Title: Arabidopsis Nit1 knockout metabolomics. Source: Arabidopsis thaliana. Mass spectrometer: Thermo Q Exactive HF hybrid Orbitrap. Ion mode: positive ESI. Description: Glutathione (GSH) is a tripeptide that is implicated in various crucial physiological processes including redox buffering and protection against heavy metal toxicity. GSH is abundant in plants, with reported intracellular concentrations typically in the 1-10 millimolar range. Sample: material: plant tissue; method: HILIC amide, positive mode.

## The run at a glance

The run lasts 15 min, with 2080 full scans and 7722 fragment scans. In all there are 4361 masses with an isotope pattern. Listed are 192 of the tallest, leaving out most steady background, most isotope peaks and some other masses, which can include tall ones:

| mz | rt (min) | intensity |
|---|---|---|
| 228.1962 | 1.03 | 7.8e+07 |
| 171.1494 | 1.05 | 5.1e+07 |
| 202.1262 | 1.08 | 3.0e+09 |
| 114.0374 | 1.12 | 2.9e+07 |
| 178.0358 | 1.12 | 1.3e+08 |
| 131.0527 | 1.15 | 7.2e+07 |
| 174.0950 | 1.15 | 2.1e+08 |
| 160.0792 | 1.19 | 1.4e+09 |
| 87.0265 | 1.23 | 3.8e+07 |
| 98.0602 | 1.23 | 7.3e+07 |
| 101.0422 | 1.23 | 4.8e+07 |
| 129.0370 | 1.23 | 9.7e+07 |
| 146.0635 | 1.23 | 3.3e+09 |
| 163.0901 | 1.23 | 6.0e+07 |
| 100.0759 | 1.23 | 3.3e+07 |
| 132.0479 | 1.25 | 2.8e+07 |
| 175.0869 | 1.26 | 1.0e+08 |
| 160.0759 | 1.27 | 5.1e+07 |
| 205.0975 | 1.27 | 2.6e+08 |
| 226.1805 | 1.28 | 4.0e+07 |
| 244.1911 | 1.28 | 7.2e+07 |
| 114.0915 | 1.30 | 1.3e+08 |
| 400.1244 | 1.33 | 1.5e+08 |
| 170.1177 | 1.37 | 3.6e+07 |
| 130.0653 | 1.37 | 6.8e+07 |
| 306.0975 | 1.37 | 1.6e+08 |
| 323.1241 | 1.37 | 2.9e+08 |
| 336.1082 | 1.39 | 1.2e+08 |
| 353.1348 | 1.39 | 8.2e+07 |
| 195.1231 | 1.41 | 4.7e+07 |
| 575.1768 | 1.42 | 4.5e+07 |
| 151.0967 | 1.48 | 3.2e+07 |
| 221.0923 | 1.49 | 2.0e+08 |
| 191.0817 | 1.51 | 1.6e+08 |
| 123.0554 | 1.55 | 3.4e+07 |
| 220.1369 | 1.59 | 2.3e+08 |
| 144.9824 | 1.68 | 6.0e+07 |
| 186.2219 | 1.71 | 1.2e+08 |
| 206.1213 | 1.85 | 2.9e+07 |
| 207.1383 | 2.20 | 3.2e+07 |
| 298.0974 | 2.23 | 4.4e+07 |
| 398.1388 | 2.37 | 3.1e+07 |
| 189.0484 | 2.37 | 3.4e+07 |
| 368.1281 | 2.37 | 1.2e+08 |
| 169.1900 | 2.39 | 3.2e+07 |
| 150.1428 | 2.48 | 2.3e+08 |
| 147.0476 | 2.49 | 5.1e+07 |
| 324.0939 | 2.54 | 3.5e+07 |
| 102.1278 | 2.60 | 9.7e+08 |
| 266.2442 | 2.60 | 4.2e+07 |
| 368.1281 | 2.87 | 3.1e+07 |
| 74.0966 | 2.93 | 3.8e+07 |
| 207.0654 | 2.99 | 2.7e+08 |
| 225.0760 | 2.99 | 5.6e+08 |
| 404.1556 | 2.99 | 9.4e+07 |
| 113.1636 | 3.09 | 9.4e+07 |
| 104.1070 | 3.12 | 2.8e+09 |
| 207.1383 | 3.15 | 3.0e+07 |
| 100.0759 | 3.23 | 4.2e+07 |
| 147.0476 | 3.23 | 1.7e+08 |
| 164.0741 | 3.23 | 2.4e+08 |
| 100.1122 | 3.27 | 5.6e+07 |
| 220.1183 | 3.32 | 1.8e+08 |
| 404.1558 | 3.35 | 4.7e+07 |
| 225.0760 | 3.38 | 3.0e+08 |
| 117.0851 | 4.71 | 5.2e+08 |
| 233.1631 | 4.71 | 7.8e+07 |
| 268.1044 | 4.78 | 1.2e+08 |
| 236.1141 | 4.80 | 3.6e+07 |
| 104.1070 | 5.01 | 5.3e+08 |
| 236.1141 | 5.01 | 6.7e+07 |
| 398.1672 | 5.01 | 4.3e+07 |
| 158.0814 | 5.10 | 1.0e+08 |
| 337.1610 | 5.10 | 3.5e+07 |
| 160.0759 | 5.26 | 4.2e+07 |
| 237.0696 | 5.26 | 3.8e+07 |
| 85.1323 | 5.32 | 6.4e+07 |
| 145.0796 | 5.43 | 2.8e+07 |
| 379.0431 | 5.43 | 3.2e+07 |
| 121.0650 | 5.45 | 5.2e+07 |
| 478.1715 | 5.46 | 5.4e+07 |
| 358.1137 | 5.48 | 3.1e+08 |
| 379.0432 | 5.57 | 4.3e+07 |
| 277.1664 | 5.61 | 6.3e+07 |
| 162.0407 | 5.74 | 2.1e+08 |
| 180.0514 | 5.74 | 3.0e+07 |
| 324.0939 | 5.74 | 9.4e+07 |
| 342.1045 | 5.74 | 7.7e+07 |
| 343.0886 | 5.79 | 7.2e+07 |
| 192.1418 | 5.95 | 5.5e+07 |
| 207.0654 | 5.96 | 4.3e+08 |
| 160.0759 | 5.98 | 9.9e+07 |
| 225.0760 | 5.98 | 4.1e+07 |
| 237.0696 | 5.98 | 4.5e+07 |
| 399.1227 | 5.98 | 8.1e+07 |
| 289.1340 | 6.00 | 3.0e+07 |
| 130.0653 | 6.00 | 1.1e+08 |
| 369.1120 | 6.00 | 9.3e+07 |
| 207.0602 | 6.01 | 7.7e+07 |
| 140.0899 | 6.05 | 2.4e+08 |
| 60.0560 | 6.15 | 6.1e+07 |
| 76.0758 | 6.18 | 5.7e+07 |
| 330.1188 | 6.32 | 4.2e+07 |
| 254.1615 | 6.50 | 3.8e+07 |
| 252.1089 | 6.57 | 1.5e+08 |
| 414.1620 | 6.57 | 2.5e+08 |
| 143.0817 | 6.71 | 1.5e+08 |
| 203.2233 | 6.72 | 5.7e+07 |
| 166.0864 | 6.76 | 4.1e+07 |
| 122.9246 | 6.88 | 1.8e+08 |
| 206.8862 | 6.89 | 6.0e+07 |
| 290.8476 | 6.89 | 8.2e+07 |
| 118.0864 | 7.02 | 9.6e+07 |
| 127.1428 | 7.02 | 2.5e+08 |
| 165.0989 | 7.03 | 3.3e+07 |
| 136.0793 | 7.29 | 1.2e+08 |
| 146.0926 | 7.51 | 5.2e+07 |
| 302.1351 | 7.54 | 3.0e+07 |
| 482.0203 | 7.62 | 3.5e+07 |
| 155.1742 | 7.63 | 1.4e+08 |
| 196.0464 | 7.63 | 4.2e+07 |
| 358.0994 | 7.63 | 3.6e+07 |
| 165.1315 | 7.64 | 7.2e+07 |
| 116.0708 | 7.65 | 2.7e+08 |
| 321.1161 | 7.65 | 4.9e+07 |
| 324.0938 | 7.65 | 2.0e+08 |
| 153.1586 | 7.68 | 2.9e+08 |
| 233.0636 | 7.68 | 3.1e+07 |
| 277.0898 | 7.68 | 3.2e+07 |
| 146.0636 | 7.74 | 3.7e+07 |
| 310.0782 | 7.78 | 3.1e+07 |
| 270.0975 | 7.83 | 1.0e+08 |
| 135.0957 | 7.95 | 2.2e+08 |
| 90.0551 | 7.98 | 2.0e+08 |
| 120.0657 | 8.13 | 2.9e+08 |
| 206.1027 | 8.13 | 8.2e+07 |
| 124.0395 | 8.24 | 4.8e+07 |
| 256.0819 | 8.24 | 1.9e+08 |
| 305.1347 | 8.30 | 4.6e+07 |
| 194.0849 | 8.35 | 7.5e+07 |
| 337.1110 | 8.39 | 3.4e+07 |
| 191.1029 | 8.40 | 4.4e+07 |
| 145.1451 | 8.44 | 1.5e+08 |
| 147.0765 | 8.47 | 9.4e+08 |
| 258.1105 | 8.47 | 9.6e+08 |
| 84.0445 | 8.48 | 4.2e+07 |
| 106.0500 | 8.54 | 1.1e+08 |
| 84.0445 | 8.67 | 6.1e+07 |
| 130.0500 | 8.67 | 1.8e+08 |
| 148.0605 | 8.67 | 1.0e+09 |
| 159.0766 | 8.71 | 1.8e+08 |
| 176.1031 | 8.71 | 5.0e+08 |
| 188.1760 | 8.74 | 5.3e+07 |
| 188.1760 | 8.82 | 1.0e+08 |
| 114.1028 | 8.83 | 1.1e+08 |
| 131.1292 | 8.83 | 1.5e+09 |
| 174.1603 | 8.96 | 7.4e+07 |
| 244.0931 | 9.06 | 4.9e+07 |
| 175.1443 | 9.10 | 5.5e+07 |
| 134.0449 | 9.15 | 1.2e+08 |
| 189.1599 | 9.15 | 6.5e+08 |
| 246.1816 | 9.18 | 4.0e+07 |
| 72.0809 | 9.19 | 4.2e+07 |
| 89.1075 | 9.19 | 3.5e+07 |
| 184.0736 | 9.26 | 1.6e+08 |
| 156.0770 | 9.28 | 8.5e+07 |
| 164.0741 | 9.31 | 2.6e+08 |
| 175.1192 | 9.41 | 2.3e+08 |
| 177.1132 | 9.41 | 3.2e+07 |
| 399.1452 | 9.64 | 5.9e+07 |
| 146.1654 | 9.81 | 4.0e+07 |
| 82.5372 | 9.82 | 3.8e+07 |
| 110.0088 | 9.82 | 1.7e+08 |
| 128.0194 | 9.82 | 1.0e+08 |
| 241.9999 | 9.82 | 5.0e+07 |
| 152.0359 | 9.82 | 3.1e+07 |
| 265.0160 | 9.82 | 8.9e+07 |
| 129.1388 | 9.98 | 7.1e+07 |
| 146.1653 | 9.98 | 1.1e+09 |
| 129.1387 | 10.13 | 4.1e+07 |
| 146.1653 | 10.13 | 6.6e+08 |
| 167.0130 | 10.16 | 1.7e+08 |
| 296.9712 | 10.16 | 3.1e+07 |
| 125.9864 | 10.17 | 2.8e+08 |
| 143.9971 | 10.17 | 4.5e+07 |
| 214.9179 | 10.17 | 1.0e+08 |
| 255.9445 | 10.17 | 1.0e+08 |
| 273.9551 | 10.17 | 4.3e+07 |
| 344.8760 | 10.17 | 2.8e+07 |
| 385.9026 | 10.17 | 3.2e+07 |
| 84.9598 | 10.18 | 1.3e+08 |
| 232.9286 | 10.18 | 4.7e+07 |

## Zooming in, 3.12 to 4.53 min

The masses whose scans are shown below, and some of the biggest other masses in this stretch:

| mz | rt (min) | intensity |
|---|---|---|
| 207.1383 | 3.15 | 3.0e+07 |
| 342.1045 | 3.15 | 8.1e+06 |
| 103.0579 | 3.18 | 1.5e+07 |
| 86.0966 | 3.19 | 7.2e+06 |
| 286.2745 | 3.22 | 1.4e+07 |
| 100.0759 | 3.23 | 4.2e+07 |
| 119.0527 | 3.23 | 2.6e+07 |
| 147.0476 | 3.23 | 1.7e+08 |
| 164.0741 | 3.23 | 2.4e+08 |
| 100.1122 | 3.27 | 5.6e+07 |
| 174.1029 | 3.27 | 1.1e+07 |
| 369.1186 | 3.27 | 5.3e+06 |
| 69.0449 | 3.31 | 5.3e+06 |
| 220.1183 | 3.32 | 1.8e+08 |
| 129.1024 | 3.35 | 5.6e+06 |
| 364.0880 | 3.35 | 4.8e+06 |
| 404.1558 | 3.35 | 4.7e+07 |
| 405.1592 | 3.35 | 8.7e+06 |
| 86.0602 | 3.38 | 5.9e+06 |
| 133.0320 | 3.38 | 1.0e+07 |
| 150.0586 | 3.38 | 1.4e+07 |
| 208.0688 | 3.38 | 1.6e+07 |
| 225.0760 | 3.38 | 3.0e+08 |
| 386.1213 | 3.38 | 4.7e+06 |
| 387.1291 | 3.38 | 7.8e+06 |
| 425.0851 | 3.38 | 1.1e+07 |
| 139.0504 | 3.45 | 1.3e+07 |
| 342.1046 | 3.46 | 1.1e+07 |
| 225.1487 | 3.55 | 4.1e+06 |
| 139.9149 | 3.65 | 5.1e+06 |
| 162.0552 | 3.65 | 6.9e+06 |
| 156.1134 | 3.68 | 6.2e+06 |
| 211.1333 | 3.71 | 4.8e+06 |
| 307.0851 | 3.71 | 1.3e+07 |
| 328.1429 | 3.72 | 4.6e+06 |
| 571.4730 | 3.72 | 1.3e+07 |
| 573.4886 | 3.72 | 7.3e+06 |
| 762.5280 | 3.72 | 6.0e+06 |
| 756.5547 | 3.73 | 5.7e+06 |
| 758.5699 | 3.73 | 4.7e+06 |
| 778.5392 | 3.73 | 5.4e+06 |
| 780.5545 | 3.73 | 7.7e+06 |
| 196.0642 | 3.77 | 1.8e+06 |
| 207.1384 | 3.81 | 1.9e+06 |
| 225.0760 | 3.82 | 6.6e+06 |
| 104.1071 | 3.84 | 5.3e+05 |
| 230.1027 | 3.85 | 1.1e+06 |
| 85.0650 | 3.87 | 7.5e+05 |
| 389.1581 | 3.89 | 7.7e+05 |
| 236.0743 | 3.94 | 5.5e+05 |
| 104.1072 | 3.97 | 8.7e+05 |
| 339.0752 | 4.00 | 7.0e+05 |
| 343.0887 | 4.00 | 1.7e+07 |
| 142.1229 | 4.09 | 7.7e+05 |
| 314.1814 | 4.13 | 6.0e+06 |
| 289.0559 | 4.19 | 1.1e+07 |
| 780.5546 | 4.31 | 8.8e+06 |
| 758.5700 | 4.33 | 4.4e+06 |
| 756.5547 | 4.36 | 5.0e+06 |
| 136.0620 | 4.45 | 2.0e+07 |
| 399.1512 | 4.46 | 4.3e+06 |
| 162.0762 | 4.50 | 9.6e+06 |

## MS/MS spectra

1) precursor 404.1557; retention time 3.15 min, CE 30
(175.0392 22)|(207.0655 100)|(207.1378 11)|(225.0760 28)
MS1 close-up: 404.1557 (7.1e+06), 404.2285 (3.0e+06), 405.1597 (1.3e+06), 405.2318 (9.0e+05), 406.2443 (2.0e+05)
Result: [M+NH4]+ of C17H22O10; a weak lead is Sinapic acid O-glucoside, COc1cc(C=CC(=O)O)cc(OC)c1OC1OC(CO)C(O)C(O)C1O or something close to it. Confidence 0.52. Likely class: Organooxygen compounds.
Chance of each structure for C17H22O10 [M+NH4]+: Sinapic acid O-glucoside, COc1cc(C=CC(=O)O)cc(OC)c1OC1OC(CO)C(O)C(O)C1O, p=0.38; Sinapoylhexoside, COc1cc(C=CC(=O)OC2OC(CO)C(O)C(O)C2O)cc(OC)c1O, p=0.38; not listed, p=0.24
Annotated peaks: 175.0392: C10H7O3+; 207.0655: C11H11O4+; 207.1378: C13H19O2+; 225.0760: C11H13O5+

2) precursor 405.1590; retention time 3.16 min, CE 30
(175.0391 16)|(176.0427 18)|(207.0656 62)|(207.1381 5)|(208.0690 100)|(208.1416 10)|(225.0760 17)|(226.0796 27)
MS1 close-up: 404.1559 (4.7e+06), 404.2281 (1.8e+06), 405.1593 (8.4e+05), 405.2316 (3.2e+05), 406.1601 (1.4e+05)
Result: Ion formula C17H26NO10+; adduct and structure open. The selected precursor is its M+1 isotope peak.

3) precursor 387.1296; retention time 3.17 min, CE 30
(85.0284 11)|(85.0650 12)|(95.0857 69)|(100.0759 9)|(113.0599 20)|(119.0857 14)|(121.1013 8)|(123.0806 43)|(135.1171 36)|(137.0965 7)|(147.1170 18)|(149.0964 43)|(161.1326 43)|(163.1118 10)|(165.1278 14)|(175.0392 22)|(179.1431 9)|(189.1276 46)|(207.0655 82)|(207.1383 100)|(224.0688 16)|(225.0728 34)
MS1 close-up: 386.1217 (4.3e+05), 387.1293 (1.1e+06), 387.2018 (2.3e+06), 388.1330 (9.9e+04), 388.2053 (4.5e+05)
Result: Comes out with scan 1, and the two masses fit one molecule, C17H22O10, as [M+NH4]+ there and [M+H]+ here. Without that clue: [M+H]+ of C17H22O10; a weak lead is Sinapoylhexoside, COc1cc(C=CC(=O)OC2OC(CO)C(O)C(O)C2O)cc(OC)c1O or something close to it. Confidence 0.57. The spectrum may be mixed.
Annotated peaks: 85.0284: C4H5O2+; 85.0650: C5H9O+; 95.0857: C7H11+; 113.0599: C6H9O2+; 119.0857: C9H11+; 121.1013: C9H13+; 123.0806: C8H11O+; 135.1171: C10H15+; 137.0965: C9H13O+; 147.1170: C11H15+; 149.0964: C10H13O+; 161.1326: C12H17+; 163.1118: C11H15O+; 165.1278: C11H17O+; 175.0392: C10H7O3+; 179.1431: C12H19O+; 189.1276: C13H17O+; 207.0655: C11H11O4+; 207.1383: C13H19O2+; 224.0688: C11H12O5+•

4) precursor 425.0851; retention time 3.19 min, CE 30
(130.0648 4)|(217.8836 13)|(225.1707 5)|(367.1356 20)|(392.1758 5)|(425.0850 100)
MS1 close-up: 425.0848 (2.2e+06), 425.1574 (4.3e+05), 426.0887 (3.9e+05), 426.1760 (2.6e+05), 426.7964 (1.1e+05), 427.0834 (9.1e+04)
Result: Elutes with scan 1, and together they fit one molecule, C17H22O10, as [M+NH4]+ there and [M+K]+ here. That would make the ion C17H22KO10+.

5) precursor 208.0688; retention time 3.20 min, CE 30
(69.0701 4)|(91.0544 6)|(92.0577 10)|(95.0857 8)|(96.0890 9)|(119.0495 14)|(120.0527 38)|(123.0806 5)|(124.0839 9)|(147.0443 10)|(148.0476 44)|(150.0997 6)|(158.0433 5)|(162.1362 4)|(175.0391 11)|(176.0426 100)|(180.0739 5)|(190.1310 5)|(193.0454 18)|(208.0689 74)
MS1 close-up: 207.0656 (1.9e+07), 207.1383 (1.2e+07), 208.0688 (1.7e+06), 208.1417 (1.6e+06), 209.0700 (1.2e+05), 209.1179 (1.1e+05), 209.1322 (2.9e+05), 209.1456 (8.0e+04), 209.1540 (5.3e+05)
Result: Ion formula C11H11O4+; adduct and structure open. The selected precursor is its M+1 isotope peak. The spectrum may be mixed.

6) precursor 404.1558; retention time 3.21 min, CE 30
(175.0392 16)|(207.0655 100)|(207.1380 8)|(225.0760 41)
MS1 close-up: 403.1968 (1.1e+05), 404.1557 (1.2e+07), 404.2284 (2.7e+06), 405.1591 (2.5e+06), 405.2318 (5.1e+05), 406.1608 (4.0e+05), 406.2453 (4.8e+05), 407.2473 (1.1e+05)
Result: [M+NH4]+ of C17H22O10; a weak lead is Sinapic acid O-glucoside, COc1cc(C=CC(=O)O)cc(OC)c1OC1OC(CO)C(O)C(O)C1O or something close to it. Confidence 0.52.
Chance of each structure for C17H22O10 [M+NH4]+: Sinapic acid O-glucoside, COc1cc(C=CC(=O)O)cc(OC)c1OC1OC(CO)C(O)C(O)C1O, p=0.38; Sinapoylhexoside, COc1cc(C=CC(=O)OC2OC(CO)C(O)C(O)C2O)cc(OC)c1O, p=0.38; not listed, p=0.24
Annotated peaks: 175.0392: C10H7O3+; 207.0655: C11H11O4+; 207.1380: C13H19O2+; 225.0760: C11H13O5+

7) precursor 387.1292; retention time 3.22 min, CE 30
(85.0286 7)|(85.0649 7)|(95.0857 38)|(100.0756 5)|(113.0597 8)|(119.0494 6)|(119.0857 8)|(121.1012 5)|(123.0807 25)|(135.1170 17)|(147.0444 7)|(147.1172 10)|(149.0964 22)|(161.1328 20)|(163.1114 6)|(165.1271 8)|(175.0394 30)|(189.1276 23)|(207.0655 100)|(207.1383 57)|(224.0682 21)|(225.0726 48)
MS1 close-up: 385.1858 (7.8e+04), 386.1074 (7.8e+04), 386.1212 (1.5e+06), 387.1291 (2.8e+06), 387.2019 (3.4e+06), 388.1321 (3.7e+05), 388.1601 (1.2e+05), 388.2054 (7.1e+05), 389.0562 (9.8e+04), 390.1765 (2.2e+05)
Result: Appears at about the same time as scan 1, and together they fit one molecule, C17H22O10, as [M+NH4]+ there and [M+H]+ here. Going by this scan only: [M+H]+ of C17H22O10; a weak lead is Sinapoylhexoside, COc1cc(C=CC(=O)OC2OC(CO)C(O)C(O)C2O)cc(OC)c1O or something close to it. Confidence 0.57. The spectrum may be mixed.
Annotated peaks: 85.0286: C4H5O2+; 85.0649: C5H9O+; 95.0857: C7H11+; 113.0597: C6H9O2+; 119.0494: C8H7O+; 119.0857: C9H11+; 121.1012: C9H13+; 123.0807: C8H11O+; 135.1170: C10H15+; 147.0444: C9H7O2+; 147.1172: C11H15+; 149.0964: C10H13O+; 161.1328: C12H17+; 163.1114: C11H15O+; 165.1271: C11H17O+; 175.0394: C10H7O3+; 189.1276: C13H17O+; 207.0655: C11H11O4+; 207.1383: C13H19O2+; 224.0682: C11H12O5+•

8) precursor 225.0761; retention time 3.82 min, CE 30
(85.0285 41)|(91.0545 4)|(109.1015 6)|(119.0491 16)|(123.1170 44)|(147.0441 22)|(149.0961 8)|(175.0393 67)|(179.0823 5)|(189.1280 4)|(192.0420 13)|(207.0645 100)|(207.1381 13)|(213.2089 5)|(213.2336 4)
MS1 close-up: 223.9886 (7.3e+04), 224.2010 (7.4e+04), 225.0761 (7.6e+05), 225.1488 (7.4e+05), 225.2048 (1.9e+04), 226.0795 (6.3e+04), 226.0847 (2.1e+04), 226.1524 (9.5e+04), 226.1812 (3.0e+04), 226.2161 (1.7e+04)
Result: Tentatively Sinapic acid, COc1cc(C=CC(=O)O)cc(OC)c1O (C11H12O5, [M+H]+). Confidence 0.65. Likely class: Cinnamic acids and derivatives. The spectrum may be mixed.
Chance of each structure for C11H12O5 [M+H]+: Sinapic acid, COc1cc(C=CC(=O)O)cc(OC)c1O, p=0.65; not listed, p=0.35
Annotated peaks: 85.0285: C4H5O2+; 91.0545: C7H7+; 109.1015: C8H13+; 119.0491: C8H7O+; 147.0441: C9H7O2+ (loss of C2H6O3); 175.0393: C10H7O3+; 192.0420: C10H8O4+•; 207.0645: C11H11O4+ (loss of H2O)

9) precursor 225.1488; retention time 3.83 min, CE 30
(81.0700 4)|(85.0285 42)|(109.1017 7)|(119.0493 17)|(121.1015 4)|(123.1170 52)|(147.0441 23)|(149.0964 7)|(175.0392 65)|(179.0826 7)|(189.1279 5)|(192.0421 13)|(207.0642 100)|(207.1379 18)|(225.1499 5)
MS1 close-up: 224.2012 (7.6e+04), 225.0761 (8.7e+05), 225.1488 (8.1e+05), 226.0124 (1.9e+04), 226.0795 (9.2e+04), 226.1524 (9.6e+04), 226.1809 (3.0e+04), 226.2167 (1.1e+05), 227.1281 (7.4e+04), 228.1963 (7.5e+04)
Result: Ion C13H21O3+, likely [M+H]+ of C13H20O3; structure open. Much of the strong signal is not assigned to this ion. The spectrum may be mixed.

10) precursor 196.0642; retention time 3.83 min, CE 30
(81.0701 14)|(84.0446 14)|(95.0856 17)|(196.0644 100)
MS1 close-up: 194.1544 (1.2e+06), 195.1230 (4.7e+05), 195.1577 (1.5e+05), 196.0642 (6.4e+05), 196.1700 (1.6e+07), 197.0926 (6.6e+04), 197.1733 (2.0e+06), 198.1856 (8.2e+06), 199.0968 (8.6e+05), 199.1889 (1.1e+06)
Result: Best ion formula, uncertain: C6H14NO4S+. This scan alone may not settle the call. Confidence 0.87. The spectrum may be mixed.
Annotated peaks: 81.0701: C6H9+; 84.0446: C4H6NO+; 196.0644: C6H14NO4S+ (precursor)

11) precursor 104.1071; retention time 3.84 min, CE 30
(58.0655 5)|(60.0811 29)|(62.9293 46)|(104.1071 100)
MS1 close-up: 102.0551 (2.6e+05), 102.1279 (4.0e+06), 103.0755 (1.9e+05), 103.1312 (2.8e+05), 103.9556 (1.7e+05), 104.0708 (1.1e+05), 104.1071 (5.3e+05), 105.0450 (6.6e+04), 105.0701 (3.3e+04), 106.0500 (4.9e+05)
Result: Likely Choline, C[N+](C)(C)CCO (C5H14NO, [M]+).

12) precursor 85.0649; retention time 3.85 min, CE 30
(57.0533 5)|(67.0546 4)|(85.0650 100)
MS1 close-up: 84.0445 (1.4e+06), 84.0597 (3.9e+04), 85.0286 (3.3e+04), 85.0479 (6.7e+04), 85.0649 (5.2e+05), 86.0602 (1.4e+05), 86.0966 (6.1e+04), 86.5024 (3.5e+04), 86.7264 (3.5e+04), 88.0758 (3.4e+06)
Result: Best ion formula, uncertain: C5H9O+.

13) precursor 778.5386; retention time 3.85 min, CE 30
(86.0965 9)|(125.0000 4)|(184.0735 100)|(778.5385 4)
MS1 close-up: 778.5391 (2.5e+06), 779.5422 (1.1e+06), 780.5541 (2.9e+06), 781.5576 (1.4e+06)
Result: Best ion formula, uncertain: C42H78NNaO8P+. Another ion of the same compound would help confirm this. Confidence 0.81.
Annotated peaks: 86.0965: C5H12N+; 778.5385: C42H78NNaO8P+ (precursor)

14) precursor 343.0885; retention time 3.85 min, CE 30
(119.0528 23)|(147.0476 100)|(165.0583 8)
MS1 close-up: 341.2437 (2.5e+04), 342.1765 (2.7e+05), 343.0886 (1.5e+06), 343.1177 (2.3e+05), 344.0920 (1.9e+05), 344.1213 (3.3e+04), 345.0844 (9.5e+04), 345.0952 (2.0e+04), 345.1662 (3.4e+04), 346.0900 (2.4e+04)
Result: Tentative formulas, best first: C12H23O7S2+, score 0.33. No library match.

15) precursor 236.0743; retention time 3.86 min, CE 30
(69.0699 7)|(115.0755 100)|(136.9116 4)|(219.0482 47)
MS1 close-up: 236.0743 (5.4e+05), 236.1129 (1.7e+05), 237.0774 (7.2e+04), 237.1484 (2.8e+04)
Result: Likely Diphenylsulfone, O=S(=O)(c1ccccc1)c1ccccc1 (C12H10O2S, [M+NH4]+). Confidence 0.86.
Chance of each structure for C12H10O2S [M+NH4]+: Diphenylsulfone, O=S(=O)(c1ccccc1)c1ccccc1, p=0.86; not listed, p=0.14
Annotated peaks: 69.0699: C5H9+; 115.0755: C6H11O2+; 219.0482: C12H11O2S+ (loss of NH3)

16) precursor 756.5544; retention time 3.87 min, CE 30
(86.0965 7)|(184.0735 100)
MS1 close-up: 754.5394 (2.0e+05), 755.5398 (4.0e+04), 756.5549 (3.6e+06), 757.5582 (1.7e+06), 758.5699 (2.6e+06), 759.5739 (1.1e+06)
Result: Ion C42H79NO8P+, likely [M+H]+ of C42H78NO8P; structure open. Confidence 0.93. Likely class: Glycerophospholipids.
Annotated peaks: 86.0965: C5H12N+; 184.0735: C5H15NO4P+

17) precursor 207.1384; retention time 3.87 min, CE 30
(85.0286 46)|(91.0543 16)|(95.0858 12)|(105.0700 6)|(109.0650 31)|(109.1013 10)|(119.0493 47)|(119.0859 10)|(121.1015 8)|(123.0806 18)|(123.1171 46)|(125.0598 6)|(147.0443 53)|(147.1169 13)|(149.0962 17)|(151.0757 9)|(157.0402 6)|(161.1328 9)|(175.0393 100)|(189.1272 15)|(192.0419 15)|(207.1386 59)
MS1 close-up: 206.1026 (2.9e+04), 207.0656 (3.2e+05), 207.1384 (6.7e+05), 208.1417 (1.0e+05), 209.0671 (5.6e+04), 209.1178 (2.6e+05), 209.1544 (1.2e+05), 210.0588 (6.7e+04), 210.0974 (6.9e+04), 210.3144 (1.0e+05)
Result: Ion formula C13H19O2+; adduct and structure open. Confidence 0.97.
Annotated peaks: 85.0286: C4H5O2+; 91.0543: C7H7+; 95.0858: C7H11+; 105.0700: C8H9+; 109.0650: C7H9O+ (loss of C6H10O); 109.1013: C8H13+ (loss of C5H6O2); 119.0493: C8H7O+ (loss of C5H12O); 119.0859: C9H11+ (loss of C4H8O2); 121.1015: C9H13+ (loss of C4H6O2); 123.0806: C8H11O+ (loss of C5H8O); 123.1171: C9H15+ (loss of C4H4O2); 125.0598: C7H9O2+ (loss of C6H10); 147.1169: C11H15+ (loss of C2H4O2); 149.0962: C10H13O+ (loss of C3H6O); 151.0757: C9H11O2+ (loss of C4H8); 161.1328: C12H17+ (loss of CH2O2); 189.1272: C13H17O+ (loss of H2O); 207.1386: C13H19O2+ (precursor)

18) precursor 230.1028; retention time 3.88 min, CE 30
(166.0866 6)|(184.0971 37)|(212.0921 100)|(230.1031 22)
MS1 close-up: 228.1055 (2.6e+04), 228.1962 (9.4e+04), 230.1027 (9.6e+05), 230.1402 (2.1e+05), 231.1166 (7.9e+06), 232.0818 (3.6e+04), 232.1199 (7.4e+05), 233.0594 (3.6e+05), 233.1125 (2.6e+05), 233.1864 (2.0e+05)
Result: Likely 1-(4-carboxybutanoyl)pyrrolidine-2-carboxylic acid, O=C(O)CCCC(=O)N1CCCC1C(=O)O (C10H15NO5, [M+H]+). Confidence 0.70.
Chance of each structure for C10H15NO5 [M+H]+: 1-(4-carboxybutanoyl)pyrrolidine-2-carboxylic acid, O=C(O)CCCC(=O)N1CCCC1C(=O)O, p=0.70; 1-[(3R)-3-carboxybutanoyl]pyrrolidine-2-carboxylic acid, CC(CC(=O)N1CCCC1C(=O)O)C(=O)O, p=0.03; not listed, p=0.27
Annotated peaks: 166.0866: C9H12NO2+ (loss of CH2O2 + H2O); 184.0971: C9H14NO3+ (loss of CH2O2); 212.0921: C10H14NO4+ (loss of H2O); 230.1031: C10H16NO5+ (precursor)

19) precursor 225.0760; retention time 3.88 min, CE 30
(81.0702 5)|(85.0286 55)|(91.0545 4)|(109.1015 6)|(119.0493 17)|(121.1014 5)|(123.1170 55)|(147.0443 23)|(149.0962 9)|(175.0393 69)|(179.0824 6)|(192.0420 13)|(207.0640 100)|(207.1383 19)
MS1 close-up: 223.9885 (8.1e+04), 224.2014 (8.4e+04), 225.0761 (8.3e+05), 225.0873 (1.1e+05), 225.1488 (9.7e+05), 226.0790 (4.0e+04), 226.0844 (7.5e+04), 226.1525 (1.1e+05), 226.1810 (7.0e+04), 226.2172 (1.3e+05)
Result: Tentatively Sinapic acid, COc1cc(C=CC(=O)O)cc(OC)c1O (C11H12O5, [M+H]+). Confidence 0.65. Likely class: Cinnamic acids and derivatives. The spectrum may be mixed.
Chance of each structure for C11H12O5 [M+H]+: Sinapic acid, COc1cc(C=CC(=O)O)cc(OC)c1O, p=0.65; not listed, p=0.35
Annotated peaks: 81.0702: C6H9+; 85.0286: C4H5O2+; 91.0545: C7H7+; 109.1015: C8H13+; 119.0493: C8H7O+; 147.0443: C9H7O2+ (loss of C2H6O3); 175.0393: C10H7O3+; 192.0420: C10H8O4+•

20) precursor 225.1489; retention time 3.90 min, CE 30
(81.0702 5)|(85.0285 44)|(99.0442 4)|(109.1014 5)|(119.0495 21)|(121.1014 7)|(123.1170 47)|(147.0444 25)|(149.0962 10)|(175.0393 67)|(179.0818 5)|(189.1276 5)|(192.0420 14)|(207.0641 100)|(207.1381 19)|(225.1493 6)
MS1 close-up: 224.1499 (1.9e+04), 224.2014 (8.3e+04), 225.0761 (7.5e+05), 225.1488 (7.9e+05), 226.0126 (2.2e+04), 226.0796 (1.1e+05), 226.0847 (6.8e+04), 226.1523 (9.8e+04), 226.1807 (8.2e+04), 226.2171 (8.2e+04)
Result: Ion C13H21O3+, likely [M+H]+ of C13H20O3; structure open. Much of the strong signal is not assigned to this ion. The spectrum may be mixed.

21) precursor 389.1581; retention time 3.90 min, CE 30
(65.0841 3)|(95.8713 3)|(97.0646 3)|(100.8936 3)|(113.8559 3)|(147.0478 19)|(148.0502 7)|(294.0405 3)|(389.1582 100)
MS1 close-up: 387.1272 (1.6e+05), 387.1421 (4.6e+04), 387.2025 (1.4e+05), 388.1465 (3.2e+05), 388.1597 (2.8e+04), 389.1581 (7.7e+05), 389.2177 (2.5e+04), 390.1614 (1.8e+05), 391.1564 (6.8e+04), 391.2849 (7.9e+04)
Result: Ion formula C16H30KO8+; adduct and structure open. Another ion of the same compound would help confirm this.

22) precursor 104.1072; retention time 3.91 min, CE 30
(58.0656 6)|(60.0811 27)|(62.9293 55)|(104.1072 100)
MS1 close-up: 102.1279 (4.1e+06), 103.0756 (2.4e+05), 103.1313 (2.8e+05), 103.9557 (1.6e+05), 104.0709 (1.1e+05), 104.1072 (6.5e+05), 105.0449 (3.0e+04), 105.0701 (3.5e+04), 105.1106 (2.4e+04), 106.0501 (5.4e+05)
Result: Likely Choline, C[N+](C)(C)CCO (C5H14NO, [M]+).

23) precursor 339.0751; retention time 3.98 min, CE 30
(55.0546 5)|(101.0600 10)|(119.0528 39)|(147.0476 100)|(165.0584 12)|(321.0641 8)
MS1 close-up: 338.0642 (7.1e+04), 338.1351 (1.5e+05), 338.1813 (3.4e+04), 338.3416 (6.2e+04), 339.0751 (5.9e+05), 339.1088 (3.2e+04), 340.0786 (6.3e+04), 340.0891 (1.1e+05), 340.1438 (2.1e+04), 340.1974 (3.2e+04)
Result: Best ion formula, uncertain: C12H19O9S+. Confidence 0.51.
Annotated peaks: 55.0546: C4H7+; 101.0600: C5H9O2+; 119.0528: C5H11OS+; 147.0476: C6H11O2S+; 165.0584: C6H13O3S+; 321.0641: C12H17O8S+ (loss of H2O)

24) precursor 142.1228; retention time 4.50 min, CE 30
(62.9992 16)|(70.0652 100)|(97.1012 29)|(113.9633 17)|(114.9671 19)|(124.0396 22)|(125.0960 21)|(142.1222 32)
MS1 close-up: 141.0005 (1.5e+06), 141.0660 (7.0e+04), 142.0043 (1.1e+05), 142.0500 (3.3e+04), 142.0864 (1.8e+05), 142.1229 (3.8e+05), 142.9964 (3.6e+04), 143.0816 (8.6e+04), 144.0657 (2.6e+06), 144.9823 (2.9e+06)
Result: Ion formula C8H16NO+; adduct and structure open. This scan alone may not settle the call. Confidence 0.98.
Chance of each structure for C8H17NO2 [M+H-H2O]+: Pregabalin, CC(C)CC(CN)CC(=O)O, p=0.26; not listed, p=0.74
Annotated peaks: 70.0652: C4H8N+ (loss of C4H8O); 97.1012: C7H13+ (loss of CH3NO); 125.0960: C8H13O+ (loss of NH3); 142.1222: C8H16NO+ (precursor)

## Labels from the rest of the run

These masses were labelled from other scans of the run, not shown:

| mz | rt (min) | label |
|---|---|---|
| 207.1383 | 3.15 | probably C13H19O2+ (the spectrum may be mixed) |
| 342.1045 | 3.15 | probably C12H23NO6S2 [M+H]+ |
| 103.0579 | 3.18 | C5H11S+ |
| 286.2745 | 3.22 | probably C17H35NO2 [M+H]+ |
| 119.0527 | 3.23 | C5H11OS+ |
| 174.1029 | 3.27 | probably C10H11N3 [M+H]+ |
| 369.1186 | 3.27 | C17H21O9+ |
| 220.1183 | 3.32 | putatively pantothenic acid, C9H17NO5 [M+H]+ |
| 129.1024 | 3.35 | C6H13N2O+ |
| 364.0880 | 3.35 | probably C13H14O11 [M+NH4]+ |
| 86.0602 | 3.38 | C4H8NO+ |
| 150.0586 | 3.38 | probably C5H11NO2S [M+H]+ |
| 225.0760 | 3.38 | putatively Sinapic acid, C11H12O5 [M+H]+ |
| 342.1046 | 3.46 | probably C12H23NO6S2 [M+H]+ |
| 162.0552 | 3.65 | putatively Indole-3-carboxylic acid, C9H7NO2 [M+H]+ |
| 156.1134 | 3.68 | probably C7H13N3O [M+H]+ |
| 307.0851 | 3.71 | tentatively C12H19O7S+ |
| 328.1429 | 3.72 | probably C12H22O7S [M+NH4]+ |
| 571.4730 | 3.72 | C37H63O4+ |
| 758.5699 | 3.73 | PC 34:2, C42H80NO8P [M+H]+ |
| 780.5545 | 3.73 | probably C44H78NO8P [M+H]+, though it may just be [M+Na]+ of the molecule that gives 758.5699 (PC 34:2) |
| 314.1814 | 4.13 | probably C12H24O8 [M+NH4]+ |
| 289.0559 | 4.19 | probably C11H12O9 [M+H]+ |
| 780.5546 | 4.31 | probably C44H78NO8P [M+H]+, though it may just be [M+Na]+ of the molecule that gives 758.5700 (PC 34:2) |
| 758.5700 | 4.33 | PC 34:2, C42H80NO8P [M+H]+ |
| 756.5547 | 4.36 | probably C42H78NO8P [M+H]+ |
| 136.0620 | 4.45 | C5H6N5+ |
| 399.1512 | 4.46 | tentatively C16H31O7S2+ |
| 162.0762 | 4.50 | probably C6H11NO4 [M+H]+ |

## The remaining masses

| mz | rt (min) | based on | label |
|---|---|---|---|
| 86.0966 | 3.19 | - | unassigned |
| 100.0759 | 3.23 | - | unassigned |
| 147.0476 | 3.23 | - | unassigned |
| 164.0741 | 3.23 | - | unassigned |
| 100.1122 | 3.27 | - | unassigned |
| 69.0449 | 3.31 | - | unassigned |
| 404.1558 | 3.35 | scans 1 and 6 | tentatively Sinapic acid O-glucoside or an isomer, C17H22O10 [M+NH4]+ |
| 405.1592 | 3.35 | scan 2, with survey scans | probably an isotope peak of 404.1558 |
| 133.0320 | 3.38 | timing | probably [M+H-NH3]+ of the molecule that gives 150.0586 (C5H11NO2S) |
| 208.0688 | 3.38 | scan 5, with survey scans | probably an isotope peak of 207.0655 |
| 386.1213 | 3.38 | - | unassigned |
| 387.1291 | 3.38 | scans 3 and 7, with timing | tentatively Sinapoylhexoside or an isomer, C17H22O10 [M+H]+ (the spectrum may be mixed), though it may just be [M+H]+ of the molecule that gives 404.1558 (tentatively Sinapic acid O-glucoside or an isomer) |
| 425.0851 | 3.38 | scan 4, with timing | probably [M+K]+ of the molecule that gives 404.1558 (tentatively Sinapic acid O-glucoside or an isomer) |
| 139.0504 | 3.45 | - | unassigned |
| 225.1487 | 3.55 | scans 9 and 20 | probably C13H20O3 [M+H]+ (the spectrum may be mixed) |
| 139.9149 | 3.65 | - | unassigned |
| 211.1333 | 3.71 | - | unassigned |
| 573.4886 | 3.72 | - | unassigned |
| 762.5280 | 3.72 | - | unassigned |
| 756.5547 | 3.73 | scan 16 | probably C42H78NO8P [M+H]+ |
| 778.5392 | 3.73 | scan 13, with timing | probably [M+Na]+ of the molecule that gives 756.5547 (C42H78NO8P) |
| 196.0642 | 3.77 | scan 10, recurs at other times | tentatively C6H14NO4S+ (the spectrum may be mixed) (perhaps background, or a peak's tail) |
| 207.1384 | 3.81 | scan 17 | C13H19O2+ |
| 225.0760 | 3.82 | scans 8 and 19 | tentatively Sinapic acid, C11H12O5 [M+H]+ (the spectrum may be mixed) |
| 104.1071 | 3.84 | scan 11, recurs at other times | likely Choline, C5H14NO [M]+ (perhaps background, or a peak's tail) |
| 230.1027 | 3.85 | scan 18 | likely 1-(4-carboxybutanoyl)pyrrolidine-2-carboxylic acid, C10H15NO5 [M+H]+ |
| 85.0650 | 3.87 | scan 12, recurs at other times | tentatively C5H9O+ (perhaps background, or a peak's tail) |
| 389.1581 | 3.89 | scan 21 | probably C16H30KO8+ |
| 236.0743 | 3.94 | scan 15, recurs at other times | likely Diphenylsulfone, C12H10O2S [M+NH4]+, usually a lab contaminant (perhaps background, or a peak's tail) |
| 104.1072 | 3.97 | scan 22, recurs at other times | likely Choline, C5H14NO [M]+ (perhaps background, or a peak's tail) |
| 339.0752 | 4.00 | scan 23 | tentatively C12H19O9S+ |
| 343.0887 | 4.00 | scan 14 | unassigned |
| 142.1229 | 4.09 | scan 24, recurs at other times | probably C8H16NO+ (perhaps background, or a peak's tail) |

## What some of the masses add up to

- At 3.35 min, 2 masses probably come from one molecule, tentatively Sinapic acid O-glucoside or an isomer (C17H22O10): 404.1558 [M+NH4]+ and 425.0851 [M+K]+.
- At 3.38 min, 2 masses probably come from one molecule, C5H11NO2S: 150.0586 [M+H]+ and 133.0320 [M+H-NH3]+.
- At 3.73 min, 2 masses probably come from one molecule, C42H78NO8P: 756.5547 [M+H]+ and 778.5392 [M+Na]+.